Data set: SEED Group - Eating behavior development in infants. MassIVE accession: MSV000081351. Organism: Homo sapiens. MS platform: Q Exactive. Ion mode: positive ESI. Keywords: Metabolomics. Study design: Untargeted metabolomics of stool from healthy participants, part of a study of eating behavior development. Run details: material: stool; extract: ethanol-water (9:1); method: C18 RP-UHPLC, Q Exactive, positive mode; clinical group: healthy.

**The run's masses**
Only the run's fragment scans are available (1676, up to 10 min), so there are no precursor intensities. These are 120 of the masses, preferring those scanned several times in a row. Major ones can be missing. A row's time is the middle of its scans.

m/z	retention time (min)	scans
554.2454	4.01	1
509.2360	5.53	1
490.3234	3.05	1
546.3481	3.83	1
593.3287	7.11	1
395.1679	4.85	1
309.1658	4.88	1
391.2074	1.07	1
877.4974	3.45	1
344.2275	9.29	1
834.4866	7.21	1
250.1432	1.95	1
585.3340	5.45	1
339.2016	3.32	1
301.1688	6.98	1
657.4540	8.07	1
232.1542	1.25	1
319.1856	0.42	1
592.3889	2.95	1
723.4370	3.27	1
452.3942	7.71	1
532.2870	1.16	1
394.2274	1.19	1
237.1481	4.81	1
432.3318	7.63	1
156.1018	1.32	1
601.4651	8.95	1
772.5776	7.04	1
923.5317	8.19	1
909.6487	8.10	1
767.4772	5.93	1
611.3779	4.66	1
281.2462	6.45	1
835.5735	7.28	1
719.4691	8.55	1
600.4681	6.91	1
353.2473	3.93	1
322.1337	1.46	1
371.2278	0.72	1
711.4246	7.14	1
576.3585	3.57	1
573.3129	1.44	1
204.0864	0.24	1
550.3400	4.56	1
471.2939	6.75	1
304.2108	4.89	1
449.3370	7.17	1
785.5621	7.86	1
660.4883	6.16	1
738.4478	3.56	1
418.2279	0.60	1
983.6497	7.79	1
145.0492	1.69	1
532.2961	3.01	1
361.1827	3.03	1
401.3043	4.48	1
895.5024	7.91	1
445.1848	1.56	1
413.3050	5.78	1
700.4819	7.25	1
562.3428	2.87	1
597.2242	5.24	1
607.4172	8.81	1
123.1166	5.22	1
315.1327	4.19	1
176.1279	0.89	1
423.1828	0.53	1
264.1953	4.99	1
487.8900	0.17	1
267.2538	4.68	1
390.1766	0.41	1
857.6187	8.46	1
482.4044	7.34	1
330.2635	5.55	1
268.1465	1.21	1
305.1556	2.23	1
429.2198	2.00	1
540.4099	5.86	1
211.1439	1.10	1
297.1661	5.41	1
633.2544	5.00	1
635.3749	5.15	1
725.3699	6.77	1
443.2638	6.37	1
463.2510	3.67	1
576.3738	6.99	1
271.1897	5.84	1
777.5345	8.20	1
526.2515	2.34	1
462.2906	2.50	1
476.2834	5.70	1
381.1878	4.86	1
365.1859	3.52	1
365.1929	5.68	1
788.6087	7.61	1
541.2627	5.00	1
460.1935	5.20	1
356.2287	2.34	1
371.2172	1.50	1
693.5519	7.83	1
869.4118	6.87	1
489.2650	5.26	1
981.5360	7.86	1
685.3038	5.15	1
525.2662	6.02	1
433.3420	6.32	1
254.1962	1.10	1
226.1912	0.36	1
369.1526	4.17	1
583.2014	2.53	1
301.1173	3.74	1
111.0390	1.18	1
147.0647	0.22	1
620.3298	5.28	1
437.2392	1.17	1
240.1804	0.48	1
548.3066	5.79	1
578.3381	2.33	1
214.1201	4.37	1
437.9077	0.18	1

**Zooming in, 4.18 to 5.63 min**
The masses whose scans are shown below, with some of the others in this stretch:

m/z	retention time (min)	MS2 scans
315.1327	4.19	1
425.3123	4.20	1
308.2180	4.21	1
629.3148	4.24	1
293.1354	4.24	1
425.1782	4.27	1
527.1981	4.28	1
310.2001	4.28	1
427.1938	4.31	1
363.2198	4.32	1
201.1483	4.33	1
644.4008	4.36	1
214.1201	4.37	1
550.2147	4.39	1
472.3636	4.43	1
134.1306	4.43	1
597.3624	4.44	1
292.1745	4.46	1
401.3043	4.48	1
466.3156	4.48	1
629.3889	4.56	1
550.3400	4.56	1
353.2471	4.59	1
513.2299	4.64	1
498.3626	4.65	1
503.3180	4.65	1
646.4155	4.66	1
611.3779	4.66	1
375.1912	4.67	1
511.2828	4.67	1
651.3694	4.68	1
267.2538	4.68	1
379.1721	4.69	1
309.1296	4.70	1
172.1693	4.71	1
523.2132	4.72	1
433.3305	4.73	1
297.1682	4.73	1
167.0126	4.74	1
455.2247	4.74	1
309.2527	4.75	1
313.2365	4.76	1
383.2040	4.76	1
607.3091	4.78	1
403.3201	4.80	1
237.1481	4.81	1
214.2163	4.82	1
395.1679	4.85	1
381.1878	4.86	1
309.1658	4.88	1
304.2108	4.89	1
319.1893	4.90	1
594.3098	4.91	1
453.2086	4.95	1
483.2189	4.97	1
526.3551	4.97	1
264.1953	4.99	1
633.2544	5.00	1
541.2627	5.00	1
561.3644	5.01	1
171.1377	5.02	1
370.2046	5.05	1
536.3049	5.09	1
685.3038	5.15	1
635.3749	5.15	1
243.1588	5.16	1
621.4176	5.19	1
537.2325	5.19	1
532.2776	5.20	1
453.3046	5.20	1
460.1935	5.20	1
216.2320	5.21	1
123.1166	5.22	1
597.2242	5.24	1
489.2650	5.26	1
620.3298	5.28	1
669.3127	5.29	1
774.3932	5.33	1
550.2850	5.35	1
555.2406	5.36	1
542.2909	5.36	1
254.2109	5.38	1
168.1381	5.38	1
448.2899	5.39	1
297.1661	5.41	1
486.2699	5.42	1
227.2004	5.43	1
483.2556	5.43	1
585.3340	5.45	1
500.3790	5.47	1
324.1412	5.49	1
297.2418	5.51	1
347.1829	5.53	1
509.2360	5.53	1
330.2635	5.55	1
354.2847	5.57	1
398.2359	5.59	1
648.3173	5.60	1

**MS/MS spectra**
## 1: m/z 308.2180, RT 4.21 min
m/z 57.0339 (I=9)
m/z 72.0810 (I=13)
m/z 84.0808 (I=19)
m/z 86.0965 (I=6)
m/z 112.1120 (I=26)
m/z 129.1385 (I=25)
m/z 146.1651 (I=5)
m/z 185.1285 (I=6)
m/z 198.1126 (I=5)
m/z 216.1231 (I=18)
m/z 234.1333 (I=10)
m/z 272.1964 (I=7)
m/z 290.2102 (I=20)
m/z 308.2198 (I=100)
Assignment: Precursor loses 2 H2O to 272.1964, C6H10O5 to 146.1651. Fragments with one fitting formula: 146.1651 C7H20N3+, 129.1385 C7H17N2+, 112.1120 C7H14N+, 86.0965 C5H12N+, 84.0808 C5H10N+, 72.0810 C4H10N+, 57.0339 C3H5O+. Possible markers: 86.0965 (leucine or isoleucine immonium), 84.0808 (lysine or pipecolate immonium).

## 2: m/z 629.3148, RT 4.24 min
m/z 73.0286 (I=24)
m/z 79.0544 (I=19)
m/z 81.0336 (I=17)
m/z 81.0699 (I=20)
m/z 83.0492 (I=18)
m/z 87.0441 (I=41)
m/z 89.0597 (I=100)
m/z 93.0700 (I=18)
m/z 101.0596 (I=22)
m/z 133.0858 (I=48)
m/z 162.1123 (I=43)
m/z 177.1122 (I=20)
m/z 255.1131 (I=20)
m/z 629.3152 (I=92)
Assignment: Fragments with one fitting formula: 162.1123 C7H16NO3+, 101.0596 C5H9O2+, 93.0700 C7H9+, 89.0597 C4H9O2+, 87.0441 C4H7O2+, 83.0492 C5H7O+, 81.0699 C6H9+, 81.0336 C5H5O+, 79.0544 C6H7+, 73.0286 C3H5O2+. Possible markers: 89.0597 (polyethylene glycol unit).

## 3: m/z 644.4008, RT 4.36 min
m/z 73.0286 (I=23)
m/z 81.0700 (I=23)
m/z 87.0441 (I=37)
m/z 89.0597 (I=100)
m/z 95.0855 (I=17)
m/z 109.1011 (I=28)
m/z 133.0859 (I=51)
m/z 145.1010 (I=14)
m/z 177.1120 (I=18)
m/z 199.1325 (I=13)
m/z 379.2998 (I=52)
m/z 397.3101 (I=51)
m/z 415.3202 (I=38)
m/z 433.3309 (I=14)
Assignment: Fragments with one fitting formula: 145.1010 C11H13+, 109.1011 C8H13+, 95.0855 C7H11+, 89.0597 C4H9O2+, 87.0441 C4H7O2+, 81.0700 C6H9+, 73.0286 C3H5O2+. Possible markers: 89.0597 (polyethylene glycol unit).

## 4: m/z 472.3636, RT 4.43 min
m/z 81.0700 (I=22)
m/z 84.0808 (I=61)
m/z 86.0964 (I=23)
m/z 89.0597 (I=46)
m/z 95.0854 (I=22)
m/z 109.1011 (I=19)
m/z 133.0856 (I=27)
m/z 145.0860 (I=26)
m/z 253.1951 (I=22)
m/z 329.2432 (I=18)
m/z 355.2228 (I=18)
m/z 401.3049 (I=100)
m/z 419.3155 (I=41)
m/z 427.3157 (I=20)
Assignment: Tentative composition C26H50NO6+. This scan alone may not settle the call. (p = 0.84).
Assigned peaks: 81.0700 = C6H9+; 95.0854 = C7H11+; 109.1011 = C8H13+; 145.0860 = C7H13O3+; 253.1951 = C19H25+; 401.3049 = C26H41O3+; 419.3155 = C26H43O4+

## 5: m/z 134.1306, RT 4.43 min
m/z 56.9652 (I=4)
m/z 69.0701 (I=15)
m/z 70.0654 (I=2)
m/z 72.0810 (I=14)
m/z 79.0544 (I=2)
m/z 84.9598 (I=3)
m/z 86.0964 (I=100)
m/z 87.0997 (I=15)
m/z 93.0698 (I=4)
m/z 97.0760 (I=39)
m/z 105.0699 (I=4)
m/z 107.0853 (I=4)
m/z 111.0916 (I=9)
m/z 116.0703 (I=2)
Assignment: Fragments with one fitting formula: 86.0964 C5H12N+, 72.0810 C4H10N+. Possible markers: 86.0964 (leucine or isoleucine immonium).

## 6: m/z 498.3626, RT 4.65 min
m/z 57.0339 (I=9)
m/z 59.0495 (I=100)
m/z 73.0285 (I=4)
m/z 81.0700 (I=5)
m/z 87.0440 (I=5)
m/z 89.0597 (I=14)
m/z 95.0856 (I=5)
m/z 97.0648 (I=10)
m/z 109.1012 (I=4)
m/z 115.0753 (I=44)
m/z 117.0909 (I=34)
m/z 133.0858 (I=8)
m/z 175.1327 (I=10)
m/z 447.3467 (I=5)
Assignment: Likely formula C24H48O9 ([M+NH4]+, ion C24H52NO9+). (p = 0.81).
Assigned peaks: 57.0339 = C3H5O+; 59.0495 = C3H7O+; 73.0285 = C3H5O2+; 81.0700 = C6H9+; 87.0440 = C4H7O2+; 89.0597 = C4H9O2+; 95.0856 = C7H11+; 97.0648 = C6H9O+; 109.1012 = C8H13+; 115.0753 = C6H11O2+; 117.0909 = C6H13O2+; 175.1327 = C9H19O3+

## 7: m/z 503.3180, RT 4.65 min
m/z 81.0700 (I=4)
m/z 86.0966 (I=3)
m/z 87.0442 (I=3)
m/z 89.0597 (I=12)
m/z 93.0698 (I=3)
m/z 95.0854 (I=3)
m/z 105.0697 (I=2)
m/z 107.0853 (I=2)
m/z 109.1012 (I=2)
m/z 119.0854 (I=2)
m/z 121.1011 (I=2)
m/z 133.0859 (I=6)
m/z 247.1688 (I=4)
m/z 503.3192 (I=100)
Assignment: Comes out with scan 6, and together they fit one molecule, C24H48O9, as [M+NH4]+ there and [M+Na]+ here. Without that clue: Fragments with one fitting formula: 121.1011 C9H13+, 119.0854 C9H11+, 109.1012 C8H13+, 107.0853 C8H11+, 105.0697 C8H9+, 95.0854 C7H11+, 93.0698 C7H9+, 89.0597 C4H9O2+, 87.0442 C4H7O2+, 86.0966 C5H12N+, 81.0700 C6H9+. Possible markers: 89.0597 (polyethylene glycol unit), 86.0966 (leucine or isoleucine immonium).

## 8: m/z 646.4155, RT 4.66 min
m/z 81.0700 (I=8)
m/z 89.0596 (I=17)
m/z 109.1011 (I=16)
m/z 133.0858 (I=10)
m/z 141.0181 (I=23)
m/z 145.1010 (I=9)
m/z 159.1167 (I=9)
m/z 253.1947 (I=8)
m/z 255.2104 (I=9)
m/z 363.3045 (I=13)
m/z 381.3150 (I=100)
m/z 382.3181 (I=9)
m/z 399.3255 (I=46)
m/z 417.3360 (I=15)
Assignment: Likely formula C33H56O11 ([M+NH4]+, ion C33H60NO11+).

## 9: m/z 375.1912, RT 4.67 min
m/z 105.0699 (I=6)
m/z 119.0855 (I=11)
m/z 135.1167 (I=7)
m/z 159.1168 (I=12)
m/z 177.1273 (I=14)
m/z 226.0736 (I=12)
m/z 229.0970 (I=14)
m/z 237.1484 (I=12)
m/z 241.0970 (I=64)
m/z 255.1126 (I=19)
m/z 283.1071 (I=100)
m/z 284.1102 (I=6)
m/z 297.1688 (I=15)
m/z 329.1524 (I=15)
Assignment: Likely formula C20H26N2O5 ([M+H]+, ion C20H27N2O5+). (p = 0.88).
Assigned peaks: 105.0699 = C8H9+; 119.0855 = C9H11+; 135.1167 = C10H15+; 159.1168 = C12H15+; 177.1273 = C12H17O+; 226.0736 = C13H10N2O2+•; 229.0970 = C13H13N2O2+; 237.1484 = C14H21O3+; 241.0970 = C14H13N2O2+; 255.1126 = C15H15N2O2+; 297.1688 = C16H25O5+

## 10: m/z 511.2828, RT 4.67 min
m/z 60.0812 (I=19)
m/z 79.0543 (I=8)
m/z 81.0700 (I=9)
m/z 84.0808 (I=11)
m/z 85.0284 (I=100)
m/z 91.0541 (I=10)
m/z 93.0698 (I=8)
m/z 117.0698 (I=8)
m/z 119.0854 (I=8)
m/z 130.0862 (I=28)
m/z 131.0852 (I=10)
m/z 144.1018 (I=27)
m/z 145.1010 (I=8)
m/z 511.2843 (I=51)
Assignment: Fragments with one fitting formula: 145.1010 C11H13+, 144.1018 C7H14NO2+, 131.0852 C10H11+, 130.0862 C6H12NO2+, 119.0854 C9H11+, 117.0698 C9H9+, 93.0698 C7H9+, 91.0541 C7H7+, 85.0284 C4H5O2+, 84.0808 C5H10N+, 81.0700 C6H9+, 79.0543 C6H7+, 60.0812 C3H10N+. Possible markers: 85.0284 (the acylcarnitine marker). Formula candidates: C26H43N2O6S+ 0.46.

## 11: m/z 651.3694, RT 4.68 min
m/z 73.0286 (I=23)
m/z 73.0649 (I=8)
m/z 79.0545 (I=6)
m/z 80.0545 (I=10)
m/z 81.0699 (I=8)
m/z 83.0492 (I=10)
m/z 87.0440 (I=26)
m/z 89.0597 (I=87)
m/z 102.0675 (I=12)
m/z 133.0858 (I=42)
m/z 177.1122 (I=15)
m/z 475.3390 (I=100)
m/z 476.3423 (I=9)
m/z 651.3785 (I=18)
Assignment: Elutes with scan 8, and the two masses fit one molecule, C33H56O11, as [M+NH4]+ there and [M+Na]+ here. That would make the ion C33H56NaO11+.
Assigned peaks: 73.0286 = C3H5O2+; 73.0649 = C4H9O+; 79.0545 = C6H7+; 81.0699 = C6H9+; 83.0492 = C5H7O+; 87.0440 = C4H7O2+; 89.0597 = C4H9O2+; 177.1122 = C8H17O4+; 475.3390 = C27H48NaO5+; 651.3785 = precursor

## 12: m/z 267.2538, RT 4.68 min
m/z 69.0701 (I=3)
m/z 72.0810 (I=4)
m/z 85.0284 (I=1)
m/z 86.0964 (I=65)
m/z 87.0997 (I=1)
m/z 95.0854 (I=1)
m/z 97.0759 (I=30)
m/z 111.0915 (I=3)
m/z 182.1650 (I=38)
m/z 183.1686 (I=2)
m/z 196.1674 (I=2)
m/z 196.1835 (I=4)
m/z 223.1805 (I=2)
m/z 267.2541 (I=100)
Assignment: Likely formula C15H30N4 ([M+H]+, ion C15H31N4+). (p = 0.76).
Assigned peaks: 69.0701 = C5H9+; 72.0810 = C4H10N+; 86.0964 = C5H12N+; 97.0759 = C5H9N2+; 111.0915 = C6H11N2+; 182.1650 = C10H20N3+; 267.2541 = precursor

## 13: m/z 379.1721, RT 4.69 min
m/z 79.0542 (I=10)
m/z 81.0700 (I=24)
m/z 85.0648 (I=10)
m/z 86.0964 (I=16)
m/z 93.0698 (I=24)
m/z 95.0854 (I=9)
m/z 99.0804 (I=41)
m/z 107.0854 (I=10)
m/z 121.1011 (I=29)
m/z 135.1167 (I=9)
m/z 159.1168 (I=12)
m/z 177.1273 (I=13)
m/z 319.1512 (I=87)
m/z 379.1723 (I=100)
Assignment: Precursor loses C2H4O2 to 319.1512. Fragments with one fitting formula: 159.1168 C12H15+, 135.1167 C10H15+, 121.1011 C9H13+, 107.0854 C8H11+, 99.0804 C6H11O+, 95.0854 C7H11+, 93.0698 C7H9+, 86.0964 C5H12N+, 85.0648 C5H9O+, 81.0700 C6H9+, 79.0542 C6H7+. Possible markers: 86.0964 (leucine or isoleucine immonium).

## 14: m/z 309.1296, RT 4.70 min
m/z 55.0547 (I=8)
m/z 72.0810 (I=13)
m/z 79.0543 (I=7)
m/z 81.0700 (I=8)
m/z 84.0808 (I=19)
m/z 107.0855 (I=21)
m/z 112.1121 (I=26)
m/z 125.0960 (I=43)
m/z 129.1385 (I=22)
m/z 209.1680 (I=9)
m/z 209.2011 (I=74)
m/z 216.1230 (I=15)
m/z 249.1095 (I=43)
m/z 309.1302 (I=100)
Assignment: Precursor loses C2H4O2 to 249.1095. Fragments with one fitting formula: 125.0960 C8H13O+, 107.0855 C8H11+, 84.0808 C5H10N+, 81.0700 C6H9+, 79.0543 C6H7+, 72.0810 C4H10N+, 55.0547 C4H7+. Possible markers: 84.0808 (lysine or pipecolate immonium).

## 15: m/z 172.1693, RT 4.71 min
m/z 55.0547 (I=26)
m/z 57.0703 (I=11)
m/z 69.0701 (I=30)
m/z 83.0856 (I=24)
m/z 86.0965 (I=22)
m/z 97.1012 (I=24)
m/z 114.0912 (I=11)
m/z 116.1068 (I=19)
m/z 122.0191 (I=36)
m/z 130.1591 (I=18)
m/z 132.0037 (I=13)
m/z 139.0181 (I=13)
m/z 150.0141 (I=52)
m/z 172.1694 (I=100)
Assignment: Likely formula C10H21NO ([M+H]+, ion C10H22NO+). (p = 0.90).
Assigned peaks: 55.0547 = C4H7+; 57.0703 = C4H9+; 69.0701 = C5H9+; 83.0856 = C6H11+; 86.0965 = C5H12N+; 97.1012 = C7H13+; 114.0912 = C6H12NO+; 116.1068 = C6H14NO+; 130.1591 = C8H20N+; 172.1694 = precursor

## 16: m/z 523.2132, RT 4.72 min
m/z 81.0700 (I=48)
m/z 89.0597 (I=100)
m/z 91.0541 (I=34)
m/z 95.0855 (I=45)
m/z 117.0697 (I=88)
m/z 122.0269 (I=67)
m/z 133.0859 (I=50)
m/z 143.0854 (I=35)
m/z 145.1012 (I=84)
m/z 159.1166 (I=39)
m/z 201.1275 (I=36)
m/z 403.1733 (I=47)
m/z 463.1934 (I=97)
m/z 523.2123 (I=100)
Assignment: Precursor loses C2H4O2 to 463.1934. Fragments with one fitting formula: 159.1166 C12H15+, 145.1012 C11H13+, 143.0854 C11H11+, 117.0697 C9H9+, 95.0855 C7H11+, 91.0541 C7H7+, 89.0597 C4H9O2+, 81.0700 C6H9+. Possible markers: 91.0541 (benzyl or tropylium), 89.0597 (polyethylene glycol unit).

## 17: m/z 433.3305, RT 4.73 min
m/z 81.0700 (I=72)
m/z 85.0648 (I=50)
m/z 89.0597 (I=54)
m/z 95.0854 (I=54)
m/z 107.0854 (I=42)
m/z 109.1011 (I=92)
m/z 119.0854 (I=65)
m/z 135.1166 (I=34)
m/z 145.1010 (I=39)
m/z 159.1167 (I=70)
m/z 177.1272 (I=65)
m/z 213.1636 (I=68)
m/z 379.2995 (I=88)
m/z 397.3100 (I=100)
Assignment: Precursor loses 2 H2O to 397.3100, 3 H2O to 379.2995. Fragments with one fitting formula: 159.1167 C12H15+, 145.1010 C11H13+, 135.1166 C10H15+, 119.0854 C9H11+, 109.1011 C8H13+, 107.0854 C8H11+, 95.0854 C7H11+, 89.0597 C4H9O2+, 85.0648 C5H9O+, 81.0700 C6H9+. Possible markers: 89.0597 (polyethylene glycol unit).

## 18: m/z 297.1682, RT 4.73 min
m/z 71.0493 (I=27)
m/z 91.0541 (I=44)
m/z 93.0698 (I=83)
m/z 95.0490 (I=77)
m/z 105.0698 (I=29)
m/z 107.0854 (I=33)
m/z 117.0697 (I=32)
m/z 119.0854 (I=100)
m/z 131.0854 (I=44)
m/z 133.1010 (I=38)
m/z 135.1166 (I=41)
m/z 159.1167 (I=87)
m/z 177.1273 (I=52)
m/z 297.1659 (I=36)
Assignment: Tentative composition C16H25O5+. The call may need more than this one scan. (p = 0.54).
Assigned peaks: 71.0493 = C4H7O+; 91.0541 = C7H7+; 93.0698 = C7H9+; 95.0490 = C6H7O+; 105.0698 = C8H9+; 107.0854 = C8H11+; 117.0697 = C9H9+; 119.0854 = C9H11+; 131.0854 = C10H11+; 135.1166 = C10H15+; 159.1167 = C12H15+; 177.1273 = C12H17O+

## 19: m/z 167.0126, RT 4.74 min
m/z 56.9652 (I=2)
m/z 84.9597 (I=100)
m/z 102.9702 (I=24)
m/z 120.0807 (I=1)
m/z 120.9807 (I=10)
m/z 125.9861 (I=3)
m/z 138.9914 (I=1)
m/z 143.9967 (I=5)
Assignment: Likely inorganic or metal-containing ion. (p = 0.80)

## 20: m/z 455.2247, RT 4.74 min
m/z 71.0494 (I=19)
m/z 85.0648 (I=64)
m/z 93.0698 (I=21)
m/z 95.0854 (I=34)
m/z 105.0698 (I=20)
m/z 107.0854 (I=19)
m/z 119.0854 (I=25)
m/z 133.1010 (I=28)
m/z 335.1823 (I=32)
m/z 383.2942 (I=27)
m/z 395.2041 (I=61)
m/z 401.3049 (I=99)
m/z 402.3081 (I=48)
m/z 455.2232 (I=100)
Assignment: Likely formula C21H36O9 ([M+Na]+, ion C21H36NaO9+). (p = 0.77).
Assigned peaks: 71.0494 = C4H7O+; 85.0648 = C5H9O+; 93.0698 = C7H9+; 95.0854 = C7H11+; 105.0698 = C8H9+; 107.0854 = C8H11+; 119.0854 = C9H11+; 335.1823 = C17H28NaO5+; 395.2041 = C19H32NaO7+; 455.2232 = precursor

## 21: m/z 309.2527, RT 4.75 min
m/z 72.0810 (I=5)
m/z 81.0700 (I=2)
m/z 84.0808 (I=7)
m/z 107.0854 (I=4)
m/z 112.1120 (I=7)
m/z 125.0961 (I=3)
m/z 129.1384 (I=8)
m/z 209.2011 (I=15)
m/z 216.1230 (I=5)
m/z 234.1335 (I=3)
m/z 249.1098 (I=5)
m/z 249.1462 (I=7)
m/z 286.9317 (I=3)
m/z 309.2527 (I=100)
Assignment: Tentative composition C18H33N2O2+. This ion alone may not settle the call. (p = 0.59).
Assigned peaks: 72.0810 = C4H10N+; 81.0700 = C6H9+; 84.0808 = C5H10N+; 107.0854 = C8H11+; 112.1120 = C7H14N+; 125.0961 = C8H13O+; 129.1384 = C7H17N2+; 209.2011 = C13H25N2+; 309.2527 = precursor

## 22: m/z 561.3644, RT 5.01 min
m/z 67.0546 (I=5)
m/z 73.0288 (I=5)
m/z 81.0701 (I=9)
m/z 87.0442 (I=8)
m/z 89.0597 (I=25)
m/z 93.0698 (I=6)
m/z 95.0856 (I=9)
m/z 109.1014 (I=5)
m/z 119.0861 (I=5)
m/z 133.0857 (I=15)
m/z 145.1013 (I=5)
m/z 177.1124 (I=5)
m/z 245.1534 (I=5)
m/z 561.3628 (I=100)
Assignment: Fragments with one fitting formula: 145.1013 C11H13+, 119.0861 C9H11+, 109.1014 C8H13+, 95.0856 C7H11+, 93.0698 C7H9+, 89.0597 C4H9O2+, 87.0442 C4H7O2+, 81.0701 C6H9+, 73.0288 C3H5O2+, 67.0546 C5H7+. Possible markers: 89.0597 (polyethylene glycol unit). Formula candidates: C30H49N4O6+ 0.10.

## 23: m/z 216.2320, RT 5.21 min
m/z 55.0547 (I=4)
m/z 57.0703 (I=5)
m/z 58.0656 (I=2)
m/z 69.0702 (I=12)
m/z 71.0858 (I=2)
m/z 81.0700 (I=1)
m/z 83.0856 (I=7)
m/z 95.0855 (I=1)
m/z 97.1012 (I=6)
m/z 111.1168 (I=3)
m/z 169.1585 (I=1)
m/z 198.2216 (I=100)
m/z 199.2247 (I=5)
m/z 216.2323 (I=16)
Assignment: Tentatively the lipid SPB 13:0;O (C13H29NO, [M+H]+). (p = 0.58).
Assigned peaks: 55.0547 = C4H7+; 57.0703 = C4H9+; 69.0702 = C5H9+; 83.0856 = C6H11+; 97.1012 = C7H13+; 198.2216 = C13H28N+; 216.2323 = precursor

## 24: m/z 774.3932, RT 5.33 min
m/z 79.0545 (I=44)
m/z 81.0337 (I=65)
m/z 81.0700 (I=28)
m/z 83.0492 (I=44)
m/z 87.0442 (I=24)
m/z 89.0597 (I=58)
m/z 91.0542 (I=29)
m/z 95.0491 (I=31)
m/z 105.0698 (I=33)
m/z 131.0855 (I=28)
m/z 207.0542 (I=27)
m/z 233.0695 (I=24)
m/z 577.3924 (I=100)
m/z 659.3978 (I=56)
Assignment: Fragments with one fitting formula: 131.0855 C10H11+, 105.0698 C8H9+, 95.0491 C6H7O+, 91.0542 C7H7+, 89.0597 C4H9O2+, 87.0442 C4H7O2+, 83.0492 C5H7O+, 81.0700 C6H9+, 81.0337 C5H5O+, 79.0545 C6H7+. Possible markers: 91.0542 (benzyl or tropylium), 89.0597 (polyethylene glycol unit).

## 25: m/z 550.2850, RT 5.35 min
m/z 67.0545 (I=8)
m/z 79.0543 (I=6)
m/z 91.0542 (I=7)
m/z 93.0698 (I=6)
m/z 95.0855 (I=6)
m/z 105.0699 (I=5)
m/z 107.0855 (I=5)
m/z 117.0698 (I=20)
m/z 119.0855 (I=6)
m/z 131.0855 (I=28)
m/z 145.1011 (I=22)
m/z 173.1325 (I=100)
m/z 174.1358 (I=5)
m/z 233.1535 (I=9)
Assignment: Likely formula C25H40O12 ([M+NH4]+, ion C25H44NO12+). (p = 0.79).
Assigned peaks: 67.0545 = C5H7+; 79.0543 = C6H7+; 91.0542 = C7H7+; 93.0698 = C7H9+; 95.0855 = C7H11+; 105.0699 = C8H9+; 107.0855 = C8H11+; 117.0698 = C9H9+; 119.0855 = C9H11+; 131.0855 = C10H11+; 145.1011 = C11H13+; 173.1325 = C13H17+; 233.1535 = C15H21O2+

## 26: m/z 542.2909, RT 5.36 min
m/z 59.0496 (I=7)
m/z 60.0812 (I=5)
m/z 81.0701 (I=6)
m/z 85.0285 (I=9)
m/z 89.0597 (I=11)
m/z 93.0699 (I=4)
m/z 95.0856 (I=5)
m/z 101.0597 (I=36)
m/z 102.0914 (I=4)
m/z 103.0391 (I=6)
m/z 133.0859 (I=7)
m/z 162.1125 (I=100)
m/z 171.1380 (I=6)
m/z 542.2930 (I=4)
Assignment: Fragments with one fitting formula: 171.1380 C10H19O2+, 162.1125 C7H16NO3+, 103.0391 C4H7O3+, 101.0597 C5H9O2+, 95.0856 C7H11+, 89.0597 C4H9O2+, 85.0285 C4H5O2+, 81.0701 C6H9+, 59.0496 C3H7O+. Formula candidates: C34H40NO5+ 0.20.

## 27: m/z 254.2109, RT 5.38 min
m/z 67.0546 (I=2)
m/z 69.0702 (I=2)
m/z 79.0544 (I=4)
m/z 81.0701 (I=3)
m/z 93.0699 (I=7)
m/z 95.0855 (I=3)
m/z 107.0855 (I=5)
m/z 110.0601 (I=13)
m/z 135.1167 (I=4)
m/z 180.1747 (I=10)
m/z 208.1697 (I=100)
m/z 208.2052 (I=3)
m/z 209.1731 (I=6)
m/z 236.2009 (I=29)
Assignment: Composition C15H28NO2+; not identified further. (p = 0.99).
Assigned peaks: 79.0544 = C6H7+; 93.0699 = C7H9+; 107.0855 = C8H11+; 110.0601 = C6H8NO+; 180.1747 = C12H22N+; 208.1697 = C13H22NO+; 236.2009 = C15H26NO+

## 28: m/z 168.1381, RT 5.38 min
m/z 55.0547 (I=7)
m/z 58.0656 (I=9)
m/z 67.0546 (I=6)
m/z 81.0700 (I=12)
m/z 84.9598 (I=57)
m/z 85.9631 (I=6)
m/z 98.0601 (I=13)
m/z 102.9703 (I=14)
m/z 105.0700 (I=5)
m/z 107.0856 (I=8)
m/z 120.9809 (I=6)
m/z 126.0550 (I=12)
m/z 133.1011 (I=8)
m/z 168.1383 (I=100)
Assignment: Tentative composition C10H18NO+.

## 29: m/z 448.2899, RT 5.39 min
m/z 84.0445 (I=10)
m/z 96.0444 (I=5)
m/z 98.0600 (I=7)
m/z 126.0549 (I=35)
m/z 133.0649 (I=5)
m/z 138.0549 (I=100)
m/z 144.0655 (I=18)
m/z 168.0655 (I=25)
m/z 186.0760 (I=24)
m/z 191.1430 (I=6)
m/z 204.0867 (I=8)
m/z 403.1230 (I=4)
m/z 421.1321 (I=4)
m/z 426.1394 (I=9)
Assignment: Likely formula C22H41NO8 ([M+H]+, ion C22H42NO8+). (p = 0.96).
Chance of each structure for C22H41NO8 [M+H]+: CC(=O)N(C(=O)CCCCCCCCCCCCCO)C1C(O)OC(CO)C(O)C1O (in silico) (9%); CCCCCCCCCCCC(O)CC(=O)C1(O)OC(CO)C(O)C(O)C1NC(C)=O (5%); CCCCCCCCCCCC(O)CC(=O)OC1OC(CO)C(O)C(O)C1NC(C)=O (5%); something else (81%)
Assigned peaks: 84.0445 = C4H6NO+; 96.0444 = C5H6NO+; 98.0600 = C5H8NO+; 126.0549 = C6H8NO2+; 133.0649 = C9H9O+; 138.0549 = C7H8NO2+; 144.0655 = C6H10NO3+; 168.0655 = C8H10NO3+; 186.0760 = C8H12NO4+; 191.1430 = C13H19O+; 204.0867 = C8H14NO5+

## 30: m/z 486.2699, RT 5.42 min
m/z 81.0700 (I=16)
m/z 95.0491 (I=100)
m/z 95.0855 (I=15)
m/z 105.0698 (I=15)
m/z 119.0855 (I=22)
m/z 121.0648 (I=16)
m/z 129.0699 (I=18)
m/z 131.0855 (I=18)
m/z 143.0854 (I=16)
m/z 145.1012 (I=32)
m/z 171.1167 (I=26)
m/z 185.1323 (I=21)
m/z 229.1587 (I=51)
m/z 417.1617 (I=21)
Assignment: Likely formula C24H36O9 ([M+NH4]+, ion C24H40NO9+). (p = 0.99).
Assigned peaks: 81.0700 = C6H9+; 95.0491 = C6H7O+; 95.0855 = C7H11+; 105.0698 = C8H9+; 119.0855 = C9H11+; 121.0648 = C8H9O+; 129.0699 = C10H9+; 131.0855 = C10H11+; 143.0854 = C11H11+; 145.1012 = C11H13+; 171.1167 = C13H15+; 185.1323 = C14H17+; 229.1587 = C16H21O+

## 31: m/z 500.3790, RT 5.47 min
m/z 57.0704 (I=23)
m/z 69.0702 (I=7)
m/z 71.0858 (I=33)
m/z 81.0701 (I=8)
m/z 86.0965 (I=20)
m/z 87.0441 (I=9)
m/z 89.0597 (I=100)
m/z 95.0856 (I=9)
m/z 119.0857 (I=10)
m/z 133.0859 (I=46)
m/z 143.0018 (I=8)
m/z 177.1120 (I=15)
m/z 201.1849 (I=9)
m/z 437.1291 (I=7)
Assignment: Composition C24H54NO9+; not identified further. (p = 1.00).
Assigned peaks: 57.0704 = C4H9+; 69.0702 = C5H9+; 71.0858 = C5H11+; 81.0701 = C6H9+; 87.0441 = C4H7O2+; 89.0597 = C4H9O2+; 95.0856 = C7H11+; 119.0857 = C9H11+; 177.1120 = C8H17O4+; 201.1849 = C12H25O2+

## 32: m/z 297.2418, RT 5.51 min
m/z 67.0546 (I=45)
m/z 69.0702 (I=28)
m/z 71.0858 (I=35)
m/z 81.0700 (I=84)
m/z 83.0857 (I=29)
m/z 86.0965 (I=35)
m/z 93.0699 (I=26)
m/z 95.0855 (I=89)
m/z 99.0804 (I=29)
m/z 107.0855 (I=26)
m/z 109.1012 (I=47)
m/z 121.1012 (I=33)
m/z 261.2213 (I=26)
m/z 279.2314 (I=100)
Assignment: Lipid FA 18:1;O2 (C18H34O4, [M+H-H2O]+), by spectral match.
Assigned peaks: 67.0546 = C5H7+; 69.0702 = C5H9+; 71.0858 = C5H11+; 81.0700 = C6H9+; 83.0857 = C6H11+; 93.0699 = C7H9+; 95.0855 = C7H11+; 99.0804 = C6H11O+; 107.0855 = C8H11+; 109.1012 = C8H13+; 121.1012 = C9H13+; 261.2213 = C18H29O+; 279.2314 = C18H31O2+

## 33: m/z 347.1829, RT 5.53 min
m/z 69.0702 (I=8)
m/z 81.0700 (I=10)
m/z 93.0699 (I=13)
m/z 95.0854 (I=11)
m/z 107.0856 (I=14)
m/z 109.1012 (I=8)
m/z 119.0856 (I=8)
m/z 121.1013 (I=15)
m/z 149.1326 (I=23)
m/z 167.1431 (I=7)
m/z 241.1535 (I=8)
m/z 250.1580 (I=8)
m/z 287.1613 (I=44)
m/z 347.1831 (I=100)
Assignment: Likely formula C18H28O5 ([M+Na]+, ion C18H28NaO5+). (p = 0.97).
Assigned peaks: 69.0702 = C5H9+; 81.0700 = C6H9+; 93.0699 = C7H9+; 95.0854 = C7H11+; 107.0856 = C8H11+; 109.1012 = C8H13+; 119.0856 = C9H11+; 121.1013 = C9H13+; 149.1326 = C11H17+; 167.1431 = C11H19O+; 287.1613 = C16H24NaO3+; 347.1831 = precursor

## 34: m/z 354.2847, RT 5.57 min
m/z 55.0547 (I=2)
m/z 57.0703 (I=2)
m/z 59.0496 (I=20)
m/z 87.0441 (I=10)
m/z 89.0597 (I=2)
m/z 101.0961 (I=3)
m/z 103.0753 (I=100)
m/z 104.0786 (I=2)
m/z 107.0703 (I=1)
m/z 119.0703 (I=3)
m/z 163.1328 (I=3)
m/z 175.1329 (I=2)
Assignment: Likely formula C17H36O6 ([M+NH4]+, ion C17H40NO6+). (p = 0.95). Likely class: Organooxygen compounds.
Chance of each structure for C17H36O6 [M+NH4]+: CCCCOCCOCCOCOCCOCCOCCCC (25%); something else (75%)
Assigned peaks: 59.0496 = C3H7O+; 87.0441 = C4H7O2+; 103.0753 = C5H11O2+

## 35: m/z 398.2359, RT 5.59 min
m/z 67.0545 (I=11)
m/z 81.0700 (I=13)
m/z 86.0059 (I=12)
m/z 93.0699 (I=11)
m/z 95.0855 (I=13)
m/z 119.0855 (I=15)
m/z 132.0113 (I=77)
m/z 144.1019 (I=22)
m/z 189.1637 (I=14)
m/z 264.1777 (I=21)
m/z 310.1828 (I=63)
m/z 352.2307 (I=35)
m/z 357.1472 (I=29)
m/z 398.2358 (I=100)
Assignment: Tentative composition C21H36NO4S+. (p = 0.56).
Assigned peaks: 67.0545 = C5H7+; 81.0700 = C6H9+; 86.0059 = C3H4NS+; 93.0699 = C7H9+; 95.0855 = C7H11+; 119.0855 = C9H11+; 132.0113 = C4H6NO2S+; 144.1019 = C7H14NO2+; 189.1637 = C14H21+; 264.1777 = C16H26NS+; 310.1828 = C17H28NO2S+; 352.2307 = C20H34NO2S+; 398.2358 = precursor

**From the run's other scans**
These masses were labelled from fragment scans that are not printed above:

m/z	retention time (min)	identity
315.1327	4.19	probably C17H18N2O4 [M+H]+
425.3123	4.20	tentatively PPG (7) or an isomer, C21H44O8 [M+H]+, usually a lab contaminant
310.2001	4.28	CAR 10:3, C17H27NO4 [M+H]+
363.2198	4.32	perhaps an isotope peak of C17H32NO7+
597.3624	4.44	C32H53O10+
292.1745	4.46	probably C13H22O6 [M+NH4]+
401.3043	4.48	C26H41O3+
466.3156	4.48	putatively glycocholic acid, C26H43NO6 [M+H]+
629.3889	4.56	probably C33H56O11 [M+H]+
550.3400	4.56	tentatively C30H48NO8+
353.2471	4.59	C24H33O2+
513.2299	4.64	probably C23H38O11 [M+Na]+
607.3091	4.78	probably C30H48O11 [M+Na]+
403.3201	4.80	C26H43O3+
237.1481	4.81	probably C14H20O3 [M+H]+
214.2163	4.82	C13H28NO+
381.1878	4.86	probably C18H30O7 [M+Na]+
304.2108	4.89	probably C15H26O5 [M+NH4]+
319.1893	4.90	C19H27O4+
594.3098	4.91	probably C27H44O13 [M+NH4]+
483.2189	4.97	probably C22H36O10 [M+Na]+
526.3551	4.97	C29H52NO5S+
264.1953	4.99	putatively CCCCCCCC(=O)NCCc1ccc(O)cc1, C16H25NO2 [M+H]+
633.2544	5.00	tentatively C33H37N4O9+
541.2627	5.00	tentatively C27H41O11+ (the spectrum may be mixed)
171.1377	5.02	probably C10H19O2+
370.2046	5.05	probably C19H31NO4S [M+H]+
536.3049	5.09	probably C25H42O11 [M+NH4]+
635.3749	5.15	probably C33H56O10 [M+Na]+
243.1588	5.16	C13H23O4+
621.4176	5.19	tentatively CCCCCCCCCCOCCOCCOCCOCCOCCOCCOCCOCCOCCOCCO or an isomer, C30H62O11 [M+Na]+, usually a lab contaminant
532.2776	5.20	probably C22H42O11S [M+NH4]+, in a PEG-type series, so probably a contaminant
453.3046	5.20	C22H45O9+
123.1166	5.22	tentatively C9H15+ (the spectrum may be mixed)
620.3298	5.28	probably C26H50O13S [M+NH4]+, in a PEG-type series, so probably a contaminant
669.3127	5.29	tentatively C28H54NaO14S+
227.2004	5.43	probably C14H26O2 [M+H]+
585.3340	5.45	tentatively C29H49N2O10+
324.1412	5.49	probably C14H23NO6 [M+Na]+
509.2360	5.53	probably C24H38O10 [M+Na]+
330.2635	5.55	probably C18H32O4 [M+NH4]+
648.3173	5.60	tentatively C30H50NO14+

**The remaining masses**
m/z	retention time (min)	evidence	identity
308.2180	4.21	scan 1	unknown
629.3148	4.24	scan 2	unknown
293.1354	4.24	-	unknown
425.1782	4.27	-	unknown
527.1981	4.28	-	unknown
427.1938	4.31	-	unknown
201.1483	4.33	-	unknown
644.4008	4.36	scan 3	unknown
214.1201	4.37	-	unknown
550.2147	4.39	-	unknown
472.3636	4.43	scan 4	tentatively C26H50NO6+
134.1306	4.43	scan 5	unknown
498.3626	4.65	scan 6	probably C24H48O9 [M+NH4]+
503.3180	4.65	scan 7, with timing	probably [M+Na]+ of the molecule that gives 498.3626 (C24H48O9)
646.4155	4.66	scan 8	probably C33H56O11 [M+NH4]+
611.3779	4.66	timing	probably [M+H-H2O]+ of the molecule that gives 646.4155 (C33H56O11)
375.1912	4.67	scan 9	probably C20H26N2O5 [M+H]+
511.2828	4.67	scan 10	unknown
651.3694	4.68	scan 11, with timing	probably [M+Na]+ of the molecule that gives 646.4155 (C33H56O11)
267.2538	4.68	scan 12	probably C15H30N4 [M+H]+
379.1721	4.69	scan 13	unknown
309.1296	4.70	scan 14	unknown
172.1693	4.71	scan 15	probably C10H21NO [M+H]+
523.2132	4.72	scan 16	unknown
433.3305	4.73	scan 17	unknown
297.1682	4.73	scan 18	tentatively C16H25O5+
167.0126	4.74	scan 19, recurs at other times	probably an inorganic or metal-containing ion (perhaps background, or a peak's tail)
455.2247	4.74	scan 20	probably C21H36O9 [M+Na]+
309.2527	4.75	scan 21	tentatively C18H33N2O2+
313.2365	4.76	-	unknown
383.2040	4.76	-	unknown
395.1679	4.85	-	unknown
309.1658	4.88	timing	probably [M+Na]+ of the molecule that gives 304.2108 (C15H26O5)
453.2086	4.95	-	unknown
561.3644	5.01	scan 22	unknown
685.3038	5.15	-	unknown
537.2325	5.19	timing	probably [M+Na]+ of the molecule that gives 532.2776 (C22H42O11S), in a PEG-type series, so probably a contaminant
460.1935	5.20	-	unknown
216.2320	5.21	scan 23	tentatively SPB 13:0;O, C13H29NO [M+H]+
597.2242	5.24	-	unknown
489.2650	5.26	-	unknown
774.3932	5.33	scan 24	unknown
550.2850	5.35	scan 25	probably C25H40O12 [M+NH4]+
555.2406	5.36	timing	probably [M+Na]+ of the molecule that gives 550.2850 (C25H40O12)
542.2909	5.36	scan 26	unknown
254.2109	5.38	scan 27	C15H28NO2+
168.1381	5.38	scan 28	tentatively C10H18NO+
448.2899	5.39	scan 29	probably C22H41NO8 [M+H]+
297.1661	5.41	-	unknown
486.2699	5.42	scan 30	probably C24H36O9 [M+NH4]+
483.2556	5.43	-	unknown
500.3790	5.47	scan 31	C24H54NO9+
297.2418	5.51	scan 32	putatively FA 18:1;O2, C18H34O4 [M+H-H2O]+
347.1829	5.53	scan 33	probably C18H28O5 [M+Na]+
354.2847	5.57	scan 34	probably C17H36O6 [M+NH4]+
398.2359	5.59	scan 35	tentatively C21H36NO4S+

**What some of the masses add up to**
- At 4.65 min, 2 masses probably come from one molecule, C24H48O9: 498.3626 [M+NH4]+ and 503.3180 [M+Na]+.
- At 4.66 min, 3 masses probably come from one molecule, C33H56O11: 646.4155 [M+NH4]+, 651.3694 [M+Na]+ and 611.3779 [M+H-H2O]+.
- At 4.89 min, 2 masses probably come from one molecule, C15H26O5: 304.2108 [M+NH4]+ and 309.1658 [M+Na]+.
- At 5.20 min, 2 masses probably come from one molecule, C22H42O11S, in a PEG-type series, so probably a contaminant: 532.2776 [M+NH4]+ and 537.2325 [M+Na]+.
- At 5.35 min, 2 masses probably come from one molecule, C25H40O12: 550.2850 [M+NH4]+ and 555.2406 [M+Na]+.